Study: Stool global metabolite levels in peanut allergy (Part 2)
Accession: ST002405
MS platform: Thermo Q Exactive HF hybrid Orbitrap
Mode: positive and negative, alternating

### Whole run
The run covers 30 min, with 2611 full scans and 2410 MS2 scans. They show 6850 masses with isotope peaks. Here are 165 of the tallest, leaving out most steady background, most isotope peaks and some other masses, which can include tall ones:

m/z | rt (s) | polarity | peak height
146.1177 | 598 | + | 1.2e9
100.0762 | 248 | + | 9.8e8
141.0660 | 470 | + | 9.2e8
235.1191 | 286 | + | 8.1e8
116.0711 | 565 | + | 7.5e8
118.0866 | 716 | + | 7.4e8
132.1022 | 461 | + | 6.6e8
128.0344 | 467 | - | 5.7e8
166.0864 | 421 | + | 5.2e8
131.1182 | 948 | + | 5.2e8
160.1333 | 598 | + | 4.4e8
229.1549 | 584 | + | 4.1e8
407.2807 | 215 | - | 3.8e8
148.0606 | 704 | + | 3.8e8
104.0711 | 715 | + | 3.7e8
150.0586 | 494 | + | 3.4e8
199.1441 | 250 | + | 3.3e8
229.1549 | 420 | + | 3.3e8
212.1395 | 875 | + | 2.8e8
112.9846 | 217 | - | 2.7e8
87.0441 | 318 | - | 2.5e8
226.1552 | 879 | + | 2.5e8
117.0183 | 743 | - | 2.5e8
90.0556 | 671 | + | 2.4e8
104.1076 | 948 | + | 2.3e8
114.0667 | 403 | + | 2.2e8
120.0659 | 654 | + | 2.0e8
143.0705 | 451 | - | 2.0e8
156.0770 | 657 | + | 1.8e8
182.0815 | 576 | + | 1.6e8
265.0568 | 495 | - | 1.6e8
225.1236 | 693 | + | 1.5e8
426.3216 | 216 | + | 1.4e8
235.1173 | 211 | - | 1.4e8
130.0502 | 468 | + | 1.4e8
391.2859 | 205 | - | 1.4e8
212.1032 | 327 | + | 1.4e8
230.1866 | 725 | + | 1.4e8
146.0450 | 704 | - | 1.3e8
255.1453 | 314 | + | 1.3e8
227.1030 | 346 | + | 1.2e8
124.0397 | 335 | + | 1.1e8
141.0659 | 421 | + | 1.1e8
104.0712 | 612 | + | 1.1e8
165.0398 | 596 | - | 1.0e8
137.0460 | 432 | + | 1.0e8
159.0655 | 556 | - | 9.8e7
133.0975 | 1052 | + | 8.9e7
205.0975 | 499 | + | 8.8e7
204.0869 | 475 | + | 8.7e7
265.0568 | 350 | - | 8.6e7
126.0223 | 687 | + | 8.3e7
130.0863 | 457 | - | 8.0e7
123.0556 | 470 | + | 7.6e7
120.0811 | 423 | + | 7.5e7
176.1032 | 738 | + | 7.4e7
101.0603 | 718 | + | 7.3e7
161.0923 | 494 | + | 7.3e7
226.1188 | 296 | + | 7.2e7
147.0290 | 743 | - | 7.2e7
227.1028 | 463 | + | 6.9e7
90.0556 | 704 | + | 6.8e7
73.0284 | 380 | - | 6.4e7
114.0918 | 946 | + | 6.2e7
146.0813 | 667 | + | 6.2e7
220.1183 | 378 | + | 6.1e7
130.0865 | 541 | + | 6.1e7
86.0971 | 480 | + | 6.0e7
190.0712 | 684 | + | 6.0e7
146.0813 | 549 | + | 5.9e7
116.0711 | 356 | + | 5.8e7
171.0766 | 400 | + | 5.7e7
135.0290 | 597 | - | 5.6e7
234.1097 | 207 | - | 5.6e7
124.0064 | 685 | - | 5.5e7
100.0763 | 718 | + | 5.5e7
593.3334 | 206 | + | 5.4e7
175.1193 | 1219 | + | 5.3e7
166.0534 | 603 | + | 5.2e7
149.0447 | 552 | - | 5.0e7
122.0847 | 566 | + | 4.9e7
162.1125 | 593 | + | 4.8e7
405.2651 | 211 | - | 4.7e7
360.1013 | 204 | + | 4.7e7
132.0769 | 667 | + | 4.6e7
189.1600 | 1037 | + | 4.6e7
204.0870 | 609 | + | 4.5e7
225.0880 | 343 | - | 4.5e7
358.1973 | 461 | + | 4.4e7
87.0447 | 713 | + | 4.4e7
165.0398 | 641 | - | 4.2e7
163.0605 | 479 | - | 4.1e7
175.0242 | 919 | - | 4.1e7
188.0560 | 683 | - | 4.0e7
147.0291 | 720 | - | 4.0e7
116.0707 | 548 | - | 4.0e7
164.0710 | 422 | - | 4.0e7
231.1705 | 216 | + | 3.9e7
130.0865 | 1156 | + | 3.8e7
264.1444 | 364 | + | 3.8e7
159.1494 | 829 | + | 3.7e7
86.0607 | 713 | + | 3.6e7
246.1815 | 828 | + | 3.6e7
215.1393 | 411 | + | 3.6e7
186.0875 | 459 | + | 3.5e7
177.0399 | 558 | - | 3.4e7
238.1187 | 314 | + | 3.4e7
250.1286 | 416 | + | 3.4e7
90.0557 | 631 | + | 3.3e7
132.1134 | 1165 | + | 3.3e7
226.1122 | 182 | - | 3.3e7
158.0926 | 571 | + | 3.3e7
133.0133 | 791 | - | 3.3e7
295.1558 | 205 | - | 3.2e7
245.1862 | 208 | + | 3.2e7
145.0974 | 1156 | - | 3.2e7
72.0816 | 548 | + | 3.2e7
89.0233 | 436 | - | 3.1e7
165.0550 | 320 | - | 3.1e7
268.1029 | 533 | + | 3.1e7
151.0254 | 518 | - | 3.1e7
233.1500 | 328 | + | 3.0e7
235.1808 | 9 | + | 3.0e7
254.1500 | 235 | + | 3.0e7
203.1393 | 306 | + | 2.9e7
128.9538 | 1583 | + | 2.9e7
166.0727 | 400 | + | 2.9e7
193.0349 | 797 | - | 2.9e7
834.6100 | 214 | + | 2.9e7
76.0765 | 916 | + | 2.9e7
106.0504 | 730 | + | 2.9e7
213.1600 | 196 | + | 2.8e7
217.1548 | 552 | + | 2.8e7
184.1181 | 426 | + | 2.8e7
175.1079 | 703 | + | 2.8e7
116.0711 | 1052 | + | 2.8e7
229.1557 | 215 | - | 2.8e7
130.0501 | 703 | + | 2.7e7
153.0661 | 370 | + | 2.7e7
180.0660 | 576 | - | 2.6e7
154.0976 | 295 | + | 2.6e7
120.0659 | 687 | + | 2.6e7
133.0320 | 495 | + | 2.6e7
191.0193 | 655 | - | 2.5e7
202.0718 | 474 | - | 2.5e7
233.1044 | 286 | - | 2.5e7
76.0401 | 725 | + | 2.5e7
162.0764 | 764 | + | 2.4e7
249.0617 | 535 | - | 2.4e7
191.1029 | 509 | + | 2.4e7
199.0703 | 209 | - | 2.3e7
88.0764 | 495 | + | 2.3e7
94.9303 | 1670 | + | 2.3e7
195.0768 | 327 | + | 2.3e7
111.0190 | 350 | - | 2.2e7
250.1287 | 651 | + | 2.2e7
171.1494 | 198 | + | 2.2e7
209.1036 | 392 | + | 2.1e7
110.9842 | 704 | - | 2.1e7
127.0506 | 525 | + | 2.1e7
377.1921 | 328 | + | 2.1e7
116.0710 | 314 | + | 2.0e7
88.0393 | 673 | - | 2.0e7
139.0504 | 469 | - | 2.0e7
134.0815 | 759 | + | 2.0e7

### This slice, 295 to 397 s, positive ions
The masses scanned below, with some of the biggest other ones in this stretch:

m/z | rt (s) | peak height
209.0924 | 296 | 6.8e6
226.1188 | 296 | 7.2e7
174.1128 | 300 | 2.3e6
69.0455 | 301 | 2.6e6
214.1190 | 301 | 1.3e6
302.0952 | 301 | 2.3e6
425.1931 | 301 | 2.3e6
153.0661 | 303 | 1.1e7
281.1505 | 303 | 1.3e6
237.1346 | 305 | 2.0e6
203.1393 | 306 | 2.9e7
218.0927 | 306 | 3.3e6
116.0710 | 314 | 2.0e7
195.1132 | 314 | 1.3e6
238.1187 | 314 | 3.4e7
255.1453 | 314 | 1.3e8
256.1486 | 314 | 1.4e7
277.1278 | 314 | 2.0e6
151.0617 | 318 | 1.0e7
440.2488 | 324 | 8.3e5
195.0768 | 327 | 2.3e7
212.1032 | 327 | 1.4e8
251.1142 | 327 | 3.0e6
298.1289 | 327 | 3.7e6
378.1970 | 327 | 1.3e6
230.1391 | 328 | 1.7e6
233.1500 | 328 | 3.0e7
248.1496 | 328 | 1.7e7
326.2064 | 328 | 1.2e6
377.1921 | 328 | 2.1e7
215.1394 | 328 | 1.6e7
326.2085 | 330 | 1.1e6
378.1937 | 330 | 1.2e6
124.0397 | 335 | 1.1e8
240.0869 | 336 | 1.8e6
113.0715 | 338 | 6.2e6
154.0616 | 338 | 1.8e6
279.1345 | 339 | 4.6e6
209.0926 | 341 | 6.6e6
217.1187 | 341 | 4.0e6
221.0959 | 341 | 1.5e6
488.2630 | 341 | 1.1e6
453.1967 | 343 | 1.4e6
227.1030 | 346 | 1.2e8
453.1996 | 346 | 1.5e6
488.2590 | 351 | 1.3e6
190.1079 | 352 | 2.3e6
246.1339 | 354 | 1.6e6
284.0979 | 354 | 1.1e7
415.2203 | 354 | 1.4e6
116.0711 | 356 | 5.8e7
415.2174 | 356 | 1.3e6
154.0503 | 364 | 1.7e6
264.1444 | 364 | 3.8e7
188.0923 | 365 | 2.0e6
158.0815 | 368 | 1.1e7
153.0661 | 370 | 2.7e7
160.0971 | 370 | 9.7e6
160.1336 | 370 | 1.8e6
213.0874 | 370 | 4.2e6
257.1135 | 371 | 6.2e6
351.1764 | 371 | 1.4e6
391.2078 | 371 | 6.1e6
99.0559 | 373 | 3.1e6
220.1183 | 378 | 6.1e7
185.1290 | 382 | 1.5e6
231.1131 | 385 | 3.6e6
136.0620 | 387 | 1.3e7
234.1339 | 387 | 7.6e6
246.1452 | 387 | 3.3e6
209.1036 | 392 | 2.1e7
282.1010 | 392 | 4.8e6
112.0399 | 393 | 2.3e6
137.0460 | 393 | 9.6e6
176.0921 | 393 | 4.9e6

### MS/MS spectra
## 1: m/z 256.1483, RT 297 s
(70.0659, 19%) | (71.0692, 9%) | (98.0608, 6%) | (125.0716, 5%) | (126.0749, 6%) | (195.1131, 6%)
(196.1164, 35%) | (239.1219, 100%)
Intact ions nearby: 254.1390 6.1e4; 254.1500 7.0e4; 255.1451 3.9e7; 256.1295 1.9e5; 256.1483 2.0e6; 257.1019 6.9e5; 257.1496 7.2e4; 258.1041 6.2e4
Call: The ion is C11H19N4O3+. What was isolated is the M+1 isotope of that ion.

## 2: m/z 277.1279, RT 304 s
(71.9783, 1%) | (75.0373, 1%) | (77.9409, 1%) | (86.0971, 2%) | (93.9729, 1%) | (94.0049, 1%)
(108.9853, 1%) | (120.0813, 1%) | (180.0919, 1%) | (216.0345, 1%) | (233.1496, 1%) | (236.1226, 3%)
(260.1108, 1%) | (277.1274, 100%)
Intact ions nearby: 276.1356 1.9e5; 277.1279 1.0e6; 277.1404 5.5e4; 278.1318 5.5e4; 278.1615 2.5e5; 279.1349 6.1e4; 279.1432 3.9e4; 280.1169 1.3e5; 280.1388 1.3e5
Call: The ion is C11H18N4NaO3+. Another ion of the same compound would help confirm this.

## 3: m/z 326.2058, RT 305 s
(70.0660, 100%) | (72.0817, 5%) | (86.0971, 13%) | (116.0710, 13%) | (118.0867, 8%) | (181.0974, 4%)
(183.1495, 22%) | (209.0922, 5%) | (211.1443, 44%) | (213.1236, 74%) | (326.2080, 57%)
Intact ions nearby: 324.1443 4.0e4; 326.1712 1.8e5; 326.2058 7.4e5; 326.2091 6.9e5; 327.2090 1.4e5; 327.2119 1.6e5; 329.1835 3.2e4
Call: Tentatively Ile-Pro-Pro, CCC(C)C(N)C(=O)N1CCCC1C(=O)N1CCCC1C(=O)O or a related isomer (C16H27N3O4, [M+H]+). (p = 0.57) Class: Polypeptides. The spectrum may be mixed.
Annotated peaks:
70.0660 C4H8N+
72.0817 C4H10N+
86.0971 C5H12N+
116.0710 C5H10NO2+
118.0867 C5H12NO2+
181.0974 C9H13N2O2+
183.1495 C10H19N2O+
209.0922 C10H13N2O3+
211.1443 C11H19N2O2+
213.1236 C10H17N2O3+
326.2080 C16H28N3O4+ (precursor)

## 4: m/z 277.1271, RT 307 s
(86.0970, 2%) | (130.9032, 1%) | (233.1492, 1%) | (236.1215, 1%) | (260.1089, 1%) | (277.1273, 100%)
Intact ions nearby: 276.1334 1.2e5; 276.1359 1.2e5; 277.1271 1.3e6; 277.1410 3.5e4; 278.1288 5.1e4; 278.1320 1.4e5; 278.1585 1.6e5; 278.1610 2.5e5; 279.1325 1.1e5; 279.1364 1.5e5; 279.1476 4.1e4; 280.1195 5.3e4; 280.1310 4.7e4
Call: The ion is C11H18N4NaO3+. Another ion of the same compound would help confirm this.

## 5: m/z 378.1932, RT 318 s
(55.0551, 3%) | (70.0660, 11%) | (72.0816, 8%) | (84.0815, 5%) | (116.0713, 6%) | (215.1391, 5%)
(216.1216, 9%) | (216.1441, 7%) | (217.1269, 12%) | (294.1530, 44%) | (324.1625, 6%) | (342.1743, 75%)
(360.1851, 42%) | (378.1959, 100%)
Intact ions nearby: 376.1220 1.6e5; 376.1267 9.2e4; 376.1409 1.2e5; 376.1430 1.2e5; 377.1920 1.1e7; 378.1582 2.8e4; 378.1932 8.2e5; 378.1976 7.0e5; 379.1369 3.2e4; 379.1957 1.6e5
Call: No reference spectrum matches. Formula candidates: C17H32NO6S+, score 0.10. Small ions: 116.0713 C5H10NO2+, 84.0815 C5H10N+, 72.0816 C4H10N+, 70.0660 C4H8N+.

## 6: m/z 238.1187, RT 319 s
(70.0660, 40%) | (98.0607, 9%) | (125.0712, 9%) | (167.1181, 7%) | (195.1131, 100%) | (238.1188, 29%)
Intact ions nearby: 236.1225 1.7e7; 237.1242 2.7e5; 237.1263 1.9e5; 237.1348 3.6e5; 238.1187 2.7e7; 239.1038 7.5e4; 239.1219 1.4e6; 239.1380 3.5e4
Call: The ion is C11H16N3O3+. (p = 0.91).
Annotated peaks:
70.0660 C4H8N+
98.0607 C5H8NO+
125.0712 C6H9N2O+
167.1181 C9H15N2O+
195.1131 C10H15N2O2+
238.1188 C11H16N3O3+ (precursor)

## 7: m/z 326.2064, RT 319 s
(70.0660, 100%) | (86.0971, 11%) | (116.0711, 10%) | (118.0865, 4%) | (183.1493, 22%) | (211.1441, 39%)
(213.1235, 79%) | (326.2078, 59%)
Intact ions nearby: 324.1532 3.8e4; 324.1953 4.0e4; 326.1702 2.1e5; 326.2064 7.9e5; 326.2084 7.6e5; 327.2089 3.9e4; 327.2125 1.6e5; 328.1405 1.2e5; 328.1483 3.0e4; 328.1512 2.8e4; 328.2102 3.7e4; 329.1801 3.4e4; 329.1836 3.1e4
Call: Tentatively Ile-Pro-Pro, CCC(C)C(N)C(=O)N1CCCC1C(=O)N1CCCC1C(=O)O or a related isomer (C16H27N3O4, [M+H]+). (p = 0.57) Class: Polypeptides. The spectrum may be mixed.
Annotated peaks:
70.0660 C4H8N+
86.0971 C5H12N+
116.0711 C5H10NO2+
118.0865 C5H12NO2+
183.1493 C10H19N2O+
211.1441 C11H19N2O2+
213.1235 C10H17N2O3+
326.2078 C16H28N3O4+ (precursor)

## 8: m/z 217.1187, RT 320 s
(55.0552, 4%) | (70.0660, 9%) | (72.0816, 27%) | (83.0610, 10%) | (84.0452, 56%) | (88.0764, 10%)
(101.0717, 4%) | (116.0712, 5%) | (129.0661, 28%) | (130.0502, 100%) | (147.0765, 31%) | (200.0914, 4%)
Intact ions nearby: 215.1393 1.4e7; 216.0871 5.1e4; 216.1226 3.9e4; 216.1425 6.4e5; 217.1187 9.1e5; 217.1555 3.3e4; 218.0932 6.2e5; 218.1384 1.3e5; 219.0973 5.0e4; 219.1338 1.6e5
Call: Level 2: C9H16N2O4 | [M+H]+ | CCCC(=O)NC(CCC(N)=O)C(=O)O.
Annotated peaks:
83.0610 C4H7N2+
84.0452 C4H6NO+
88.0764 C4H10NO+ from *NC(=O)CCC
101.0717 C4H9N2O+
129.0661 C5H9N2O2+
130.0502 C5H8NO3+ from *C(CCC(N)=O)C(=O)O
147.0765 C5H11N2O3+ from *NC(CCC(N)=O)C(=O)O
200.0914 C9H14NO4+

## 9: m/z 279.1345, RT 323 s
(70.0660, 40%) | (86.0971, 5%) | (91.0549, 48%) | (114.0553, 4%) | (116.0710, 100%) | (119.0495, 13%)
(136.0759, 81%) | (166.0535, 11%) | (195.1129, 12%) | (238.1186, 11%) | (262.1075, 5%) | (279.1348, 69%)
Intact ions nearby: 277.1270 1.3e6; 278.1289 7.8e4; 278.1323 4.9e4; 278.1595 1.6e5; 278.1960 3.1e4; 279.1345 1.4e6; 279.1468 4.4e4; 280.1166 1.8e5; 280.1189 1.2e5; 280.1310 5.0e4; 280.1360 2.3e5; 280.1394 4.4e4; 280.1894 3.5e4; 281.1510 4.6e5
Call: tyrosyl-proline, C14H18N2O4, [M+H]+, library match (level 2). SMILES C1(C(=O)O)CCCN1C(=O)C(N)Cc1ccc(O)cc1.
Annotated peaks:
70.0660 C4H8N+ pyrrolinium (proline/pyrrolidine immonium)
91.0549 C7H7+ benzyl/tropylium
114.0553 C5H8NO2+ from *N1CCCC1C(=O)O
116.0710 C5H10NO2+ from *N1CCCC1C(=O)O
119.0495 C8H7O+
136.0759 C8H10NO+ tyrosine immonium
262.1075 C14H16NO4+
279.1348 C14H19N2O4+ (precursor)

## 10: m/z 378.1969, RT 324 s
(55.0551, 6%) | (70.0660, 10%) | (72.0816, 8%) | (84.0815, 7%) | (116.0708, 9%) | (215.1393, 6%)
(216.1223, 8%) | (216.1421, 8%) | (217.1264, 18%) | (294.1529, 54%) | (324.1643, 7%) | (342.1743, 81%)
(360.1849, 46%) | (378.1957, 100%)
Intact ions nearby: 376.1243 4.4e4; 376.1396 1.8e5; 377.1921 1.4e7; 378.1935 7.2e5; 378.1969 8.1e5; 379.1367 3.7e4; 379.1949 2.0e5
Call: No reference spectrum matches. No confident formula. Small ions: 116.0708 C5H10NO2+, 84.0815 C5H10N+, 72.0816 C4H10N+, 70.0660 C4H8N+, 55.0551 C4H7+.

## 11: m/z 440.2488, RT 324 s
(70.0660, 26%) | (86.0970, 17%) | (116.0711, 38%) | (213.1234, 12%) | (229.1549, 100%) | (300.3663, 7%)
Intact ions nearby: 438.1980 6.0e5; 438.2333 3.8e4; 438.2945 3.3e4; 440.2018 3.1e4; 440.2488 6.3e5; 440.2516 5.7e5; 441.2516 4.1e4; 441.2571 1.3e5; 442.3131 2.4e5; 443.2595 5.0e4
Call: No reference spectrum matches. No confident formula. Small ions: 116.0711 C5H10NO2+, 86.0970 C5H12N+, 70.0660 C4H8N+. Possible markers: 86.0970 (leucine or isoleucine immonium), 70.0660 (proline immonium).

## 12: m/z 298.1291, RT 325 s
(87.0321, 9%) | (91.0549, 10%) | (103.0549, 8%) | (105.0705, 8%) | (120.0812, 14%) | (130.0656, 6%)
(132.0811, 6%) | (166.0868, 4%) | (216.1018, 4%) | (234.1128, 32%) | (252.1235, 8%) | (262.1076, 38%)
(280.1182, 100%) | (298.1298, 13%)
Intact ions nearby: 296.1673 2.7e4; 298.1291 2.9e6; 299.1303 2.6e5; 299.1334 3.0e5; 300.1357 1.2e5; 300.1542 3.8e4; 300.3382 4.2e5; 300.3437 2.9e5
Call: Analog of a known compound (O=CC(NC(Cc1ccccc1)C(=O)O)C(O)C(O)C(O)CO); mass difference -30.0106, -CH2O. Ion C14H20NO6+, neutral C14H19NO6. The link is tentative.
Annotated peaks:
91.0549 C7H7+
103.0549 C8H7+
105.0705 C8H9+
120.0812 C8H10N+
130.0656 C9H8N+
132.0811 C9H10N+
166.0868 C9H12NO2+
216.1018 C13H14NO2+
234.1128 C13H16NO3+
252.1235 C13H18NO4+
262.1076 C14H16NO4+
280.1182 C14H18NO5+
298.1298 C14H20NO6+ (precursor)

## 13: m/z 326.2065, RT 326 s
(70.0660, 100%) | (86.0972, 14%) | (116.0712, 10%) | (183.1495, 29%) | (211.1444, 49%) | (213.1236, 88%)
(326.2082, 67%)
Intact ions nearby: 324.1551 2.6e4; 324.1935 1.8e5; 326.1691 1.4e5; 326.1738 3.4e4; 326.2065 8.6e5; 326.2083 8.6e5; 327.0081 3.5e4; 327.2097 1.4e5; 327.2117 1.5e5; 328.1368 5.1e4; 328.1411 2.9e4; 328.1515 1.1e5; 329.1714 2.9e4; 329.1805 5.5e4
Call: Tentatively Ile-Pro-Pro, CCC(C)C(N)C(=O)N1CCCC1C(=O)N1CCCC1C(=O)O or a related isomer (C16H27N3O4, [M+H]+). (p = 0.57) The spectrum may be mixed.
Annotated peaks:
70.0660 C4H8N+
86.0972 C5H12N+
116.0712 C5H10NO2+
183.1495 C10H19N2O+
211.1444 C11H19N2O2+
213.1236 C10H17N2O3+
326.2082 C16H28N3O4+ (precursor)

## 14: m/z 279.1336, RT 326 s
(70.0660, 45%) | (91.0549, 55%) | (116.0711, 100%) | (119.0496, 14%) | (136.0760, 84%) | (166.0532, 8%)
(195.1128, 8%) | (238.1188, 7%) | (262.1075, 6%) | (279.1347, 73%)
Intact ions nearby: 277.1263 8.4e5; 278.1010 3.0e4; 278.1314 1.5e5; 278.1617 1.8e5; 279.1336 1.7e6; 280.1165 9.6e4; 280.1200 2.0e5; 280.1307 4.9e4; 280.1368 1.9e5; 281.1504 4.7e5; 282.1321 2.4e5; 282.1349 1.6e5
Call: C14H18N2O4, seen as [M+H]+. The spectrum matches tyrosyl-proline, C(=O)(C(N)Cc1ccc(O)cc1)N1CCCC1C(=O)O (MSI level 2). A positional isomer or stereoisomer could give the same spectrum. (Carboxylic acids and derivatives).
Annotated peaks:
70.0660 C4H8N+ pyrrolinium (proline/pyrrolidine immonium)
91.0549 C7H7+ benzyl/tropylium
116.0711 C5H10NO2+ from *N1CCCC1C(=O)O
119.0496 C8H7O+
136.0760 C8H10NO+ tyrosine immonium
262.1075 C14H16NO4+
279.1347 C14H19N2O4+ (precursor)

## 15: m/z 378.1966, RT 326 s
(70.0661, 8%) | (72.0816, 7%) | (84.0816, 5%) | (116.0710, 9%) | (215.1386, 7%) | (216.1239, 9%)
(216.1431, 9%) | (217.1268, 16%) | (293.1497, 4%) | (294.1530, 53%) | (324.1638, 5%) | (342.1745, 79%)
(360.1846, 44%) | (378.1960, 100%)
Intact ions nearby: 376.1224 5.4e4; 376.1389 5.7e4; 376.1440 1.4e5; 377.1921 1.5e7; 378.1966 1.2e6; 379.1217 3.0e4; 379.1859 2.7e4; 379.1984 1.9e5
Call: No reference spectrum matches. Formula candidates: C17H32NO6S+, score 0.09. Losses from the precursor: 2 H2O to 342.1745, C6H10O5 to 216.1431. Small ions: 116.0710 C5H10NO2+, 84.0816 C5H10N+, 72.0816 C4H10N+, 70.0661 C4H8N+.

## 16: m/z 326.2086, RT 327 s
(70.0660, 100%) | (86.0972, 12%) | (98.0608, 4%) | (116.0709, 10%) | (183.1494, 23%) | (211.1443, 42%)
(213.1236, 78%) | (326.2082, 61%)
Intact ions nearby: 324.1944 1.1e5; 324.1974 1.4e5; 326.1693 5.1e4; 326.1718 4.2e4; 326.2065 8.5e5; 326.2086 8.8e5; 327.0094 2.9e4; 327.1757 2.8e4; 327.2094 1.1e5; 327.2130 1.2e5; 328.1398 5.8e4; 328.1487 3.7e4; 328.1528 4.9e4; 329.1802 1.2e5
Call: Tentatively Ile-Pro-Pro, CCC(C)C(N)C(=O)N1CCCC1C(=O)N1CCCC1C(=O)O or a related isomer (C16H27N3O4, [M+H]+). (p = 0.57) Class: Polypeptides. The spectrum may be mixed.
Annotated peaks:
70.0660 C4H8N+
86.0972 C5H12N+
98.0608 C5H8NO+
116.0709 C5H10NO2+
183.1494 C10H19N2O+
211.1443 C11H19N2O2+
213.1236 C10H17N2O3+
326.2082 C16H28N3O4+ (precursor)

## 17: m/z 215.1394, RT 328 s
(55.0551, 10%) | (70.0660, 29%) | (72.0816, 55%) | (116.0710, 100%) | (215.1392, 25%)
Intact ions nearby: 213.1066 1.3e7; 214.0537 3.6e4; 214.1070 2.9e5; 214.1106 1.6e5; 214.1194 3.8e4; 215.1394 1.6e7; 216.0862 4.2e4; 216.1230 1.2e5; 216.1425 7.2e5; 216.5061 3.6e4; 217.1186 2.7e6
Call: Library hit: Valylproline; C10H18N2O3; [M+H]+; CC(C)C(N)C(=O)N1CCCC1C(=O)O. Belongs to Carboxylic acids and derivatives.
Annotated peaks:
55.0551 C4H7+
70.0660 C4H8N+ pyrrolinium (proline/pyrrolidine immonium)
72.0816 C4H10N+ valine immonium
116.0710 C5H10NO2+ from *N1CCCC1C(=O)O
215.1392 C10H19N2O3+ (precursor)

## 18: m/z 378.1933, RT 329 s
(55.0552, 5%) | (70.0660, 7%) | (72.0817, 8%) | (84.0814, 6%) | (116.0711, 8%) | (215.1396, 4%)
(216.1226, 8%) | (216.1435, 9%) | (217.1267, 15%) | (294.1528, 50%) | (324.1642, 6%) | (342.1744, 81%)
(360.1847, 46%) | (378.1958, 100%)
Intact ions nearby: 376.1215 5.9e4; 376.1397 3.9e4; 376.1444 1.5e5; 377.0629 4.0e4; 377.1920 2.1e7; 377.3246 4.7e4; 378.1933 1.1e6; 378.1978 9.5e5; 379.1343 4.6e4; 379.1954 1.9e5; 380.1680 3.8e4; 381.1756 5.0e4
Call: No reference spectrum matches. Formula candidates: C17H32NO6S+, score 0.12. Losses from the precursor: H2O to 360.1847. Small ions: 116.0711 C5H10NO2+, 84.0814 C5H10N+, 72.0817 C4H10N+, 70.0660 C4H8N+, 55.0552 C4H7+.

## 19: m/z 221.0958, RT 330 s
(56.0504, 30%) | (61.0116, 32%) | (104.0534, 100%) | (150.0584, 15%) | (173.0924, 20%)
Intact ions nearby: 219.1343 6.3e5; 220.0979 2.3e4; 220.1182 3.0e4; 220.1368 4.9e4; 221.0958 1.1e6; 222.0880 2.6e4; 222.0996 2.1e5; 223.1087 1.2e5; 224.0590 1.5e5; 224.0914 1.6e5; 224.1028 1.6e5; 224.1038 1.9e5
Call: C8H17N2O3S+; most likely C8H16N2O3S as [M+H]+. No structure assigned. (p = 0.96). Class: Carboxylic acids and derivatives.
Annotated peaks:
56.0504 C3H6N+
61.0116 C2H5S+
104.0534 C4H10NS+
150.0584 C5H12NO2S+
173.0924 C7H13N2O3+
Possible structures for C8H16N2O3S [M+H]+ (probability):
43% H-Met-Ala-OH, CSCCC(N)C(=O)NC(C)C(=O)O
21% Alanyl-methionine, CSCCC(NC(=O)C(C)N)C(=O)O
36% not listed

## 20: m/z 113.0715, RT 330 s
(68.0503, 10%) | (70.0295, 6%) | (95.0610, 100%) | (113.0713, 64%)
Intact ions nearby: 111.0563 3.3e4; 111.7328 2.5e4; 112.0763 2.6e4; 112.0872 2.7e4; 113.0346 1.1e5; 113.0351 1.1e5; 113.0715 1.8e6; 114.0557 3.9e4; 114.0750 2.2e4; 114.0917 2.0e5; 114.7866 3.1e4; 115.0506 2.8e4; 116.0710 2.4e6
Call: C5H9N2O+; most likely C5H8N2O as [M+H]+. No structure assigned. (p = 0.99). Class: Azoles.
Annotated peaks:
68.0503 C4H6N+
70.0295 C3H4NO+
95.0610 C5H7N2+
113.0713 C5H9N2O+ (precursor)

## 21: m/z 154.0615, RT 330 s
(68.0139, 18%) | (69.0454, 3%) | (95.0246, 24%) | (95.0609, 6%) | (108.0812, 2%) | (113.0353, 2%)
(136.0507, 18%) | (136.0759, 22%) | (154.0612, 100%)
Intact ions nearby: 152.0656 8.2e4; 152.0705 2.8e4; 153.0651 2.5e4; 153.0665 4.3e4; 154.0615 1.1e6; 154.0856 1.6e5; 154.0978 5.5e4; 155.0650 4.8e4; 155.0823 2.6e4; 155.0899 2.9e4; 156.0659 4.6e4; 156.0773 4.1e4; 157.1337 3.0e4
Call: Tentatively 4-amino-2-methylpyrimidine-5-carboxylic acid, Cc1ncc(C(=O)O)c(N)n1 (C6H7N3O2, [M+H]+). (p = 0.69).
Annotated peaks:
68.0139 C3H2NO+
69.0454 C3H5N2+
95.0246 C4H3N2O+
95.0609 C5H7N2+
113.0353 C4H5N2O2+
136.0507 C6H6N3O+
154.0612 C6H8N3O2+ (precursor)
Possible structures for C6H7N3O2 [M+H]+ (probability):
69% 4-amino-2-methylpyrimidine-5-carboxylic acid, Cc1ncc(C(=O)O)c(N)n1
31% not listed

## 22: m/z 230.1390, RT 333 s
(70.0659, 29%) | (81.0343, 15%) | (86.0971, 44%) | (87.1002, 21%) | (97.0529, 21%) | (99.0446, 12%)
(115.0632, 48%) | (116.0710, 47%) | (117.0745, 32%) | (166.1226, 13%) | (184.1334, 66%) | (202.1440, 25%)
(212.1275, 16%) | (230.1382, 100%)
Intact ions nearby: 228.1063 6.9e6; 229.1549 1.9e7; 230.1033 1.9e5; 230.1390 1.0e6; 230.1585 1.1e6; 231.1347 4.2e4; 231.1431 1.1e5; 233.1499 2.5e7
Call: The ion is C11H20NO4+. (p = 0.99). Class: Carboxylic acids and derivatives.
Annotated peaks:
70.0659 C4H8N+
81.0343 C5H5O+
86.0971 C5H12N+
99.0446 C5H7O2+
116.0710 C5H10NO2+
166.1226 C10H16NO+
184.1334 C10H18NO2+
202.1440 C10H20NO3+
212.1275 C11H18NO3+
230.1382 C11H20NO4+ (precursor)

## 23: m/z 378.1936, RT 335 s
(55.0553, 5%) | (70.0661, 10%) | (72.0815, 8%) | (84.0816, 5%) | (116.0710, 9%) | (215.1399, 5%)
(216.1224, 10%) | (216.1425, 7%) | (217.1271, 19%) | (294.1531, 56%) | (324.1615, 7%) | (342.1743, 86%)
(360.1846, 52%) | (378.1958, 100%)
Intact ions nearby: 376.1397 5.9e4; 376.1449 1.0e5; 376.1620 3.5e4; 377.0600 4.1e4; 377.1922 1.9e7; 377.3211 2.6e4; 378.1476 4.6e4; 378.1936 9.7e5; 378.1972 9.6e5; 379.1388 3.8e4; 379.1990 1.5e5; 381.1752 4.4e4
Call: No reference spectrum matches. Formula candidates: C17H32NO6S+, score 0.41. Losses from the precursor: H2O to 360.1846, 2 H2O to 342.1743. Small ions: 116.0710 C5H10NO2+, 84.0816 C5H10N+, 72.0815 C4H10N+, 70.0661 C4H8N+, 55.0553 C4H7+. The spectrum may be mixed.

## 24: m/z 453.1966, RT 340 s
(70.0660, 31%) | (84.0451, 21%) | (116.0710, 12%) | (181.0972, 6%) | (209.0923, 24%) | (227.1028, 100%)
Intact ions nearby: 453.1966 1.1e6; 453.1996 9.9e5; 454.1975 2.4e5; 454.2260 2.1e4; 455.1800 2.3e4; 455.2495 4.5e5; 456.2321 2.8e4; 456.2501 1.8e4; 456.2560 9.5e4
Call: The ion is C20H29N4O8+. (p = 0.93).
Annotated peaks:
70.0660 C4H8N+
84.0451 C4H6NO+
116.0710 C5H10NO2+
181.0972 C9H13N2O2+
209.0923 C10H13N2O3+
227.1028 C10H15N2O4+

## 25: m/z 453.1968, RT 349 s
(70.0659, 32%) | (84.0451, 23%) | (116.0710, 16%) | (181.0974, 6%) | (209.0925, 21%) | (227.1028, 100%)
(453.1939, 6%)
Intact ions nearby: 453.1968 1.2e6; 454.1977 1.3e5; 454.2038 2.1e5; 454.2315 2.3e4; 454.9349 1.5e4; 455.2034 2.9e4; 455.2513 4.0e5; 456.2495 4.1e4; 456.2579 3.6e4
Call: The ion is C20H29N4O8+. (p = 0.93).
Annotated peaks:
70.0659 C4H8N+
84.0451 C4H6NO+
116.0710 C5H10NO2+
181.0974 C9H13N2O2+
209.0925 C10H13N2O3+
227.1028 C10H15N2O4+
453.1939 C20H29N4O8+ (precursor)

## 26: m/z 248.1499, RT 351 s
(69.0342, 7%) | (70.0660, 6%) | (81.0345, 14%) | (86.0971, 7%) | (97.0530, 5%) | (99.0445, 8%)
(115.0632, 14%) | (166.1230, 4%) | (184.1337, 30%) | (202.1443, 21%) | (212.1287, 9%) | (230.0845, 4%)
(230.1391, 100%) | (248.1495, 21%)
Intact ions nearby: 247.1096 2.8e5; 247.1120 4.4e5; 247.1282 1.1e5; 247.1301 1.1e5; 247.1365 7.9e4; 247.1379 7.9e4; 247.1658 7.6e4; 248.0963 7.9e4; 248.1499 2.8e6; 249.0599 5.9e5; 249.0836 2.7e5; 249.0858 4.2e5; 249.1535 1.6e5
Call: The ion is C11H22NO5+. (p = 1.00). Class: Carboxylic acids and derivatives.
Annotated peaks:
69.0342 C4H5O+
70.0660 C4H8N+
81.0345 C5H5O+
86.0971 C5H12N+
99.0445 C5H7O2+
166.1230 C10H16NO+
184.1337 C10H18NO2+
202.1443 C10H20NO3+
212.1287 C11H18NO3+
230.1391 C11H20NO4+
248.1495 C11H22NO5+ (precursor)

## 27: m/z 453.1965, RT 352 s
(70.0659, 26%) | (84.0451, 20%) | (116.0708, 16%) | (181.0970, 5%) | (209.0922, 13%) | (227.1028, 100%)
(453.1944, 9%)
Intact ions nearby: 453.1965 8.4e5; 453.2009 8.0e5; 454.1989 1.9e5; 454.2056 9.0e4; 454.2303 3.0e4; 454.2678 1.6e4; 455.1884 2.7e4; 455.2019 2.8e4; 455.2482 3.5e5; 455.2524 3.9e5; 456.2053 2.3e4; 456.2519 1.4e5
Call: The ion is C20H29N4O8+. (p = 0.93).
Annotated peaks:
70.0659 C4H8N+
84.0451 C4H6NO+
116.0708 C5H10NO2+
181.0970 C9H13N2O2+
209.0922 C10H13N2O3+
227.1028 C10H15N2O4+
453.1944 C20H29N4O8+ (precursor)

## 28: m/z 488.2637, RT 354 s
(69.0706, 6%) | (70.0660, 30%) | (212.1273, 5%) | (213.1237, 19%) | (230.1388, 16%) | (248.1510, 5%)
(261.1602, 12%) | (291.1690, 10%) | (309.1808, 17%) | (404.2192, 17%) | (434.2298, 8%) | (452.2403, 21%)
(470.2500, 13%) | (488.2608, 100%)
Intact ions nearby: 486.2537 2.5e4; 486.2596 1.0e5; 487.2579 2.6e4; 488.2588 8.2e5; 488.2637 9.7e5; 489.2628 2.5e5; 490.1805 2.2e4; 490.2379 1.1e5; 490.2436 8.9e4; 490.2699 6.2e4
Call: Best ion formula, uncertain: C22H38N3O9+. (p = 0.59).
Annotated peaks:
69.0706 C5H9+
70.0660 C4H8N+
213.1237 C10H17N2O3+
230.1388 C11H20NO4+
248.1510 C11H22NO5+
261.1602 C15H21N2O2+
309.1808 C16H25N2O4+
404.2192 C21H30N3O5+
434.2298 C22H32N3O6+
452.2403 C22H34N3O7+
470.2500 C22H36N3O8+
488.2608 C22H38N3O9+ (precursor)
Possible structures for C22H37N3O9 [M+H]+ (probability):
11% CCC(C)C(NCC(=O)C(O)C(O)C(O)CO)C(=O)N1CCCC1C(=O)N1CCCC1C(=O)O (in silico)
89% not listed

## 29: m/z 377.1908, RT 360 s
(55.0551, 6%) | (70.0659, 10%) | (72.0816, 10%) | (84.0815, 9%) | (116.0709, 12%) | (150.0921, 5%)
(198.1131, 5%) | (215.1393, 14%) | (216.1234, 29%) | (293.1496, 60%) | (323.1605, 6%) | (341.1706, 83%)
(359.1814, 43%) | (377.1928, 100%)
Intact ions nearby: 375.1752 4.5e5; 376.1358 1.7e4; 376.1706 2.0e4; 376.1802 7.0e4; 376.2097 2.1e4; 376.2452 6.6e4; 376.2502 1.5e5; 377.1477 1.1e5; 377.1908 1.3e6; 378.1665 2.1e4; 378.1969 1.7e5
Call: C16H29N2O8+; most likely C16H28N2O8 as [M+H]+. No structure assigned. (p = 0.91). Class: Carboxylic acids and derivatives.
Annotated peaks:
55.0551 C4H7+
70.0659 C4H8N+
72.0816 C4H10N+
84.0815 C5H10N+
116.0709 C5H10NO2+
150.0921 C9H12NO+
198.1131 C10H16NO3+
215.1393 C10H19N2O3+
216.1234 C10H18NO4+
293.1496 C15H21N2O4+
323.1605 C16H23N2O5+
341.1706 C16H25N2O6+
359.1814 C16H27N2O7+
377.1928 C16H29N2O8+ (precursor)
Possible structures for C16H28N2O8 [M+H]+ (probability):
9% CC(C)C(NCC(=O)C(O)C(O)C(O)CO)C(=O)N1CCCC1C(=O)O (in silico)
5% CC(C)C(NCC1(O)OC(CO)C(O)C1O)C(=O)N1CCCC1C(=O)O (in silico)
86% not listed

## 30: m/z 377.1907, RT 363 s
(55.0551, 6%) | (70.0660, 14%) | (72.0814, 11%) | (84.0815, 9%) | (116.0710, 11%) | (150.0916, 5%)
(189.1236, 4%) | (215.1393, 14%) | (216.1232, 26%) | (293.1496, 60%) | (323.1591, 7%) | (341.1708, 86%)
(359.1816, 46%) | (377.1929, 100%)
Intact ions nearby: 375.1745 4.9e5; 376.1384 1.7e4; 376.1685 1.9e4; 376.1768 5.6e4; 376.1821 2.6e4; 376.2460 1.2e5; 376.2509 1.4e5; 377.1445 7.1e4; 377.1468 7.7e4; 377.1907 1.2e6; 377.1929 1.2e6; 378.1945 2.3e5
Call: C16H29N2O8+; most likely C16H28N2O8 as [M+H]+. No structure assigned. (p = 0.91).
Annotated peaks:
55.0551 C4H7+
70.0660 C4H8N+
72.0814 C4H10N+
84.0815 C5H10N+
116.0710 C5H10NO2+
150.0916 C9H12NO+
189.1236 C8H17N2O3+
215.1393 C10H19N2O3+
216.1232 C10H18NO4+
293.1496 C15H21N2O4+
341.1708 C16H25N2O6+
359.1816 C16H27N2O7+
377.1929 C16H29N2O8+ (precursor)
Possible structures for C16H28N2O8 [M+H]+ (probability):
9% CC(C)C(NCC(=O)C(O)C(O)C(O)CO)C(=O)N1CCCC1C(=O)O (in silico)
5% CC(C)C(NCC1(O)OC(CO)C(O)C1O)C(=O)N1CCCC1C(=O)O (in silico)
86% not listed

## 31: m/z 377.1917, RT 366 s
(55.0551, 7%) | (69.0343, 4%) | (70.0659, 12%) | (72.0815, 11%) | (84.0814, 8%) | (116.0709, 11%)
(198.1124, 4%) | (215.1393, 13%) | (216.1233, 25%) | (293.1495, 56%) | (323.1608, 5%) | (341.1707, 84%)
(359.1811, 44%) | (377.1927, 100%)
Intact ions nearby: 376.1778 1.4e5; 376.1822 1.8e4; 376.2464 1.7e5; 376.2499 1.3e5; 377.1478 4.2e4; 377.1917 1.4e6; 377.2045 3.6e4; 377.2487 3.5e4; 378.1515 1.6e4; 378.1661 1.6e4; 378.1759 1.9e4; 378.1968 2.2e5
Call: C16H29N2O8+; most likely C16H28N2O8 as [M+H]+. No structure assigned. (p = 0.92). Class: Carboxylic acids and derivatives.
Annotated peaks:
55.0551 C4H7+
69.0343 C4H5O+
70.0659 C4H8N+
72.0815 C4H10N+
84.0814 C5H10N+
116.0709 C5H10NO2+
198.1124 C10H16NO3+
215.1393 C10H19N2O3+
216.1233 C10H18NO4+
293.1495 C15H21N2O4+
323.1608 C16H23N2O5+
341.1707 C16H25N2O6+
359.1811 C16H27N2O7+
377.1927 C16H29N2O8+ (precursor)
Possible structures for C16H28N2O8 [M+H]+ (probability):
9% CC(C)C(NCC(=O)C(O)C(O)C(O)CO)C(=O)N1CCCC1C(=O)O (in silico)
5% CC(C)C(NCC1(O)OC(CO)C(O)C1O)C(=O)N1CCCC1C(=O)O (in silico)
86% not listed

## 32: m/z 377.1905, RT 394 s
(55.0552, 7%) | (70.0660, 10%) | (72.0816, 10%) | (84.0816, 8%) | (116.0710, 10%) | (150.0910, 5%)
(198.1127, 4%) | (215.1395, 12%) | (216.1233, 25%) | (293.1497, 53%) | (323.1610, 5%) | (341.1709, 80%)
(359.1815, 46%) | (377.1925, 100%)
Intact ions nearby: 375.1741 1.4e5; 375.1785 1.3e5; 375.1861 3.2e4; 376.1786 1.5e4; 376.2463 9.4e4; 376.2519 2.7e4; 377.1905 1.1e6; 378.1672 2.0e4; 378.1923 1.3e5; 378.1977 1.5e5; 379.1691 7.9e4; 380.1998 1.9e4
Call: C16H29N2O8+; most likely C16H28N2O8 as [M+H]+. No structure assigned. (p = 0.92). Class: Carboxylic acids and derivatives.
Annotated peaks:
55.0552 C4H7+
70.0660 C4H8N+
72.0816 C4H10N+
84.0816 C5H10N+
116.0710 C5H10NO2+
150.0910 C9H12NO+
198.1127 C10H16NO3+
215.1395 C10H19N2O3+
216.1233 C10H18NO4+
293.1497 C15H21N2O4+
323.1610 C16H23N2O5+
341.1709 C16H25N2O6+
359.1815 C16H27N2O7+
377.1925 C16H29N2O8+ (precursor)
Possible structures for C16H28N2O8 [M+H]+ (probability):
9% CC(C)C(NCC(=O)C(O)C(O)C(O)CO)C(=O)N1CCCC1C(=O)O (in silico)
5% CC(C)C(NCC1(O)OC(CO)C(O)C1O)C(=O)N1CCCC1C(=O)O (in silico)
86% not listed

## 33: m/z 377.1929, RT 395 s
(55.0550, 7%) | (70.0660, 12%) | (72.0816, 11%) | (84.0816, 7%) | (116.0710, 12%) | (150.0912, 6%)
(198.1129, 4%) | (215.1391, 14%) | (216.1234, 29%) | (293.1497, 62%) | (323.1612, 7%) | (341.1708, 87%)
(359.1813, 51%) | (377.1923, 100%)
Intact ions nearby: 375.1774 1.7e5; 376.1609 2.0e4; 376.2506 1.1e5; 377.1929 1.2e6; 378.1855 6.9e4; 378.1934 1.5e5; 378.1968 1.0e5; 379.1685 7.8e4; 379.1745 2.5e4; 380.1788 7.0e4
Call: C16H29N2O8+; most likely C16H28N2O8 as [M+H]+. No structure assigned. (p = 0.91).
Annotated peaks:
55.0550 C4H7+
70.0660 C4H8N+
72.0816 C4H10N+
84.0816 C5H10N+
116.0710 C5H10NO2+
150.0912 C9H12NO+
198.1129 C10H16NO3+
215.1391 C10H19N2O3+
216.1234 C10H18NO4+
293.1497 C15H21N2O4+
323.1612 C16H23N2O5+
341.1708 C16H25N2O6+
359.1813 C16H27N2O7+
377.1923 C16H29N2O8+ (precursor)
Possible structures for C16H28N2O8 [M+H]+ (probability):
9% CC(C)C(NCC(=O)C(O)C(O)C(O)CO)C(=O)N1CCCC1C(=O)O (in silico)
5% CC(C)C(NCC1(O)OC(CO)C(O)C1O)C(=O)N1CCCC1C(=O)O (in silico)
86% not listed

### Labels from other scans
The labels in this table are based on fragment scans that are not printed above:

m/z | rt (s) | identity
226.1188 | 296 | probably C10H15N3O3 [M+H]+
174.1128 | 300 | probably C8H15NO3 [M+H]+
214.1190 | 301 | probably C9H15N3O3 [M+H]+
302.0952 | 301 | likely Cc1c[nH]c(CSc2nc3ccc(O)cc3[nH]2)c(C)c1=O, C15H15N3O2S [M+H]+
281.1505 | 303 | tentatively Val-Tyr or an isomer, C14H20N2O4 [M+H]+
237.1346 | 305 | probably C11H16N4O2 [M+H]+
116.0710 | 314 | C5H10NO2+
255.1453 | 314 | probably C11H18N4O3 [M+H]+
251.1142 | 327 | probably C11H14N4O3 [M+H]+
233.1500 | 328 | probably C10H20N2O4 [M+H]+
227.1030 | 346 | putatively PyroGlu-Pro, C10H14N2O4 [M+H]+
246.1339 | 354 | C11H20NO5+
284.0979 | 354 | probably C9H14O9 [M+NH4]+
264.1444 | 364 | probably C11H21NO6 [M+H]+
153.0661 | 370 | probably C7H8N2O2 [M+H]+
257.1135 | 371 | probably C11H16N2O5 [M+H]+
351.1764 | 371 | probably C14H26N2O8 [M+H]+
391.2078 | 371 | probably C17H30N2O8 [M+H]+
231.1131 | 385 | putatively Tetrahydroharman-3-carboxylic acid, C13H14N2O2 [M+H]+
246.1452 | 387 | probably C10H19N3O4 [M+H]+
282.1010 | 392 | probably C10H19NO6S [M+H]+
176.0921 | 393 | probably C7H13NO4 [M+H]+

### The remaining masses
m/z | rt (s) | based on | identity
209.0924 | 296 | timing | probably [M+H-NH3]+ of the molecule that gives 226.1188 (C10H15N3O3)
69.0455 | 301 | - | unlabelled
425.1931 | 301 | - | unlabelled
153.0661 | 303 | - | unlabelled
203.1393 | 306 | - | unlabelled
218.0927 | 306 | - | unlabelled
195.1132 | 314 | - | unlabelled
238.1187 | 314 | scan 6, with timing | probably [M+H-NH3]+ of the molecule that gives 255.1453 (C11H18N4O3)
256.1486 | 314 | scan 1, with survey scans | probably an isotope peak of 255.1453
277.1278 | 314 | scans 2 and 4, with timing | probably [M+Na]+ of the molecule that gives 255.1453 (C11H18N4O3)
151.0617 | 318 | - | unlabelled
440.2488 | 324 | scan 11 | unlabelled
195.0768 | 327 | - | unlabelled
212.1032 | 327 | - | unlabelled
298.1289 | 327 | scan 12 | C14H20NO6+
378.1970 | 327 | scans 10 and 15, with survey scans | probably an isotope peak of 377.1921
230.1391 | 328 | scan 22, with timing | C11H20NO4+, probably an in-source fragment of the molecule that gives 248.1496 (C11H22NO5+)
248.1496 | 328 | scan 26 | C11H22NO5+
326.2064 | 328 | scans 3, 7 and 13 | tentatively Ile-Pro-Pro or an isomer, C16H27N3O4 [M+H]+ (the spectrum may be mixed)
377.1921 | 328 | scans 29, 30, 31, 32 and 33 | probably C16H28N2O8 [M+H]+
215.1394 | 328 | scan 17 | putatively Valylproline, C10H18N2O3 [M+H]+
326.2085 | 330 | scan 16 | tentatively Ile-Pro-Pro or an isomer, C16H27N3O4 [M+H]+ (the spectrum may be mixed)
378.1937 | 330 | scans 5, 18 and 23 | unlabelled
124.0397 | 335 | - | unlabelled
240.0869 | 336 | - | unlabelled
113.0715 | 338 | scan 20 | probably C5H8N2O [M+H]+
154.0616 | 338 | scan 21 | tentatively 4-amino-2-methylpyrimidine-5-carboxylic acid, C6H7N3O2 [M+H]+
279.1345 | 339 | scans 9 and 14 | putatively tyrosyl-proline, C14H18N2O4 [M+H]+
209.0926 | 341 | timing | probably [M+H-H2O]+ of the molecule that gives 227.1030 (putatively PyroGlu-Pro)
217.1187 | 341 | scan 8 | putatively CCCC(=O)NC(CCC(N)=O)C(=O)O, C9H16N2O4 [M+H]+
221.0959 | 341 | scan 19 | probably C8H16N2O3S [M+H]+
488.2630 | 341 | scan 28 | tentatively C22H38N3O9+
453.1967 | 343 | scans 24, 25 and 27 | C20H29N4O8+
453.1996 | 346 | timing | probably [2M+H]+ of the molecule that gives 227.1030 (putatively PyroGlu-Pro)
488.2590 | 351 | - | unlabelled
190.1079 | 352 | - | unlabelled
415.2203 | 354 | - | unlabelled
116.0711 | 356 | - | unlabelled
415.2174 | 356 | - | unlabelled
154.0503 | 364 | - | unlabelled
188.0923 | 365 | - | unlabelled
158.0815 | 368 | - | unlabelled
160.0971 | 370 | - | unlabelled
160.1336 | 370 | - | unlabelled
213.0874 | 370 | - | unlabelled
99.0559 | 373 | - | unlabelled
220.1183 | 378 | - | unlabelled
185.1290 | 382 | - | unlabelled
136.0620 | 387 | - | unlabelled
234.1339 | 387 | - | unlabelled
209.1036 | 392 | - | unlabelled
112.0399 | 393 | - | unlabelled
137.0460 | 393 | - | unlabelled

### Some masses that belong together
- At 296 s, 2 masses probably come from one molecule, C10H15N3O3: 226.1188 [M+H]+ and 209.0924 [M+H-NH3]+.
- At 314 s, 3 masses probably come from one molecule, C11H18N4O3: 255.1453 [M+H]+, 277.1278 [M+Na]+ and 238.1187 [M+H-NH3]+.
- At 346 s, 3 masses probably come from one molecule, putatively PyroGlu-Pro (C10H14N2O4): 227.1030 [M+H]+, 209.0926 [M+H-H2O]+ and 453.1996 [2M+H]+.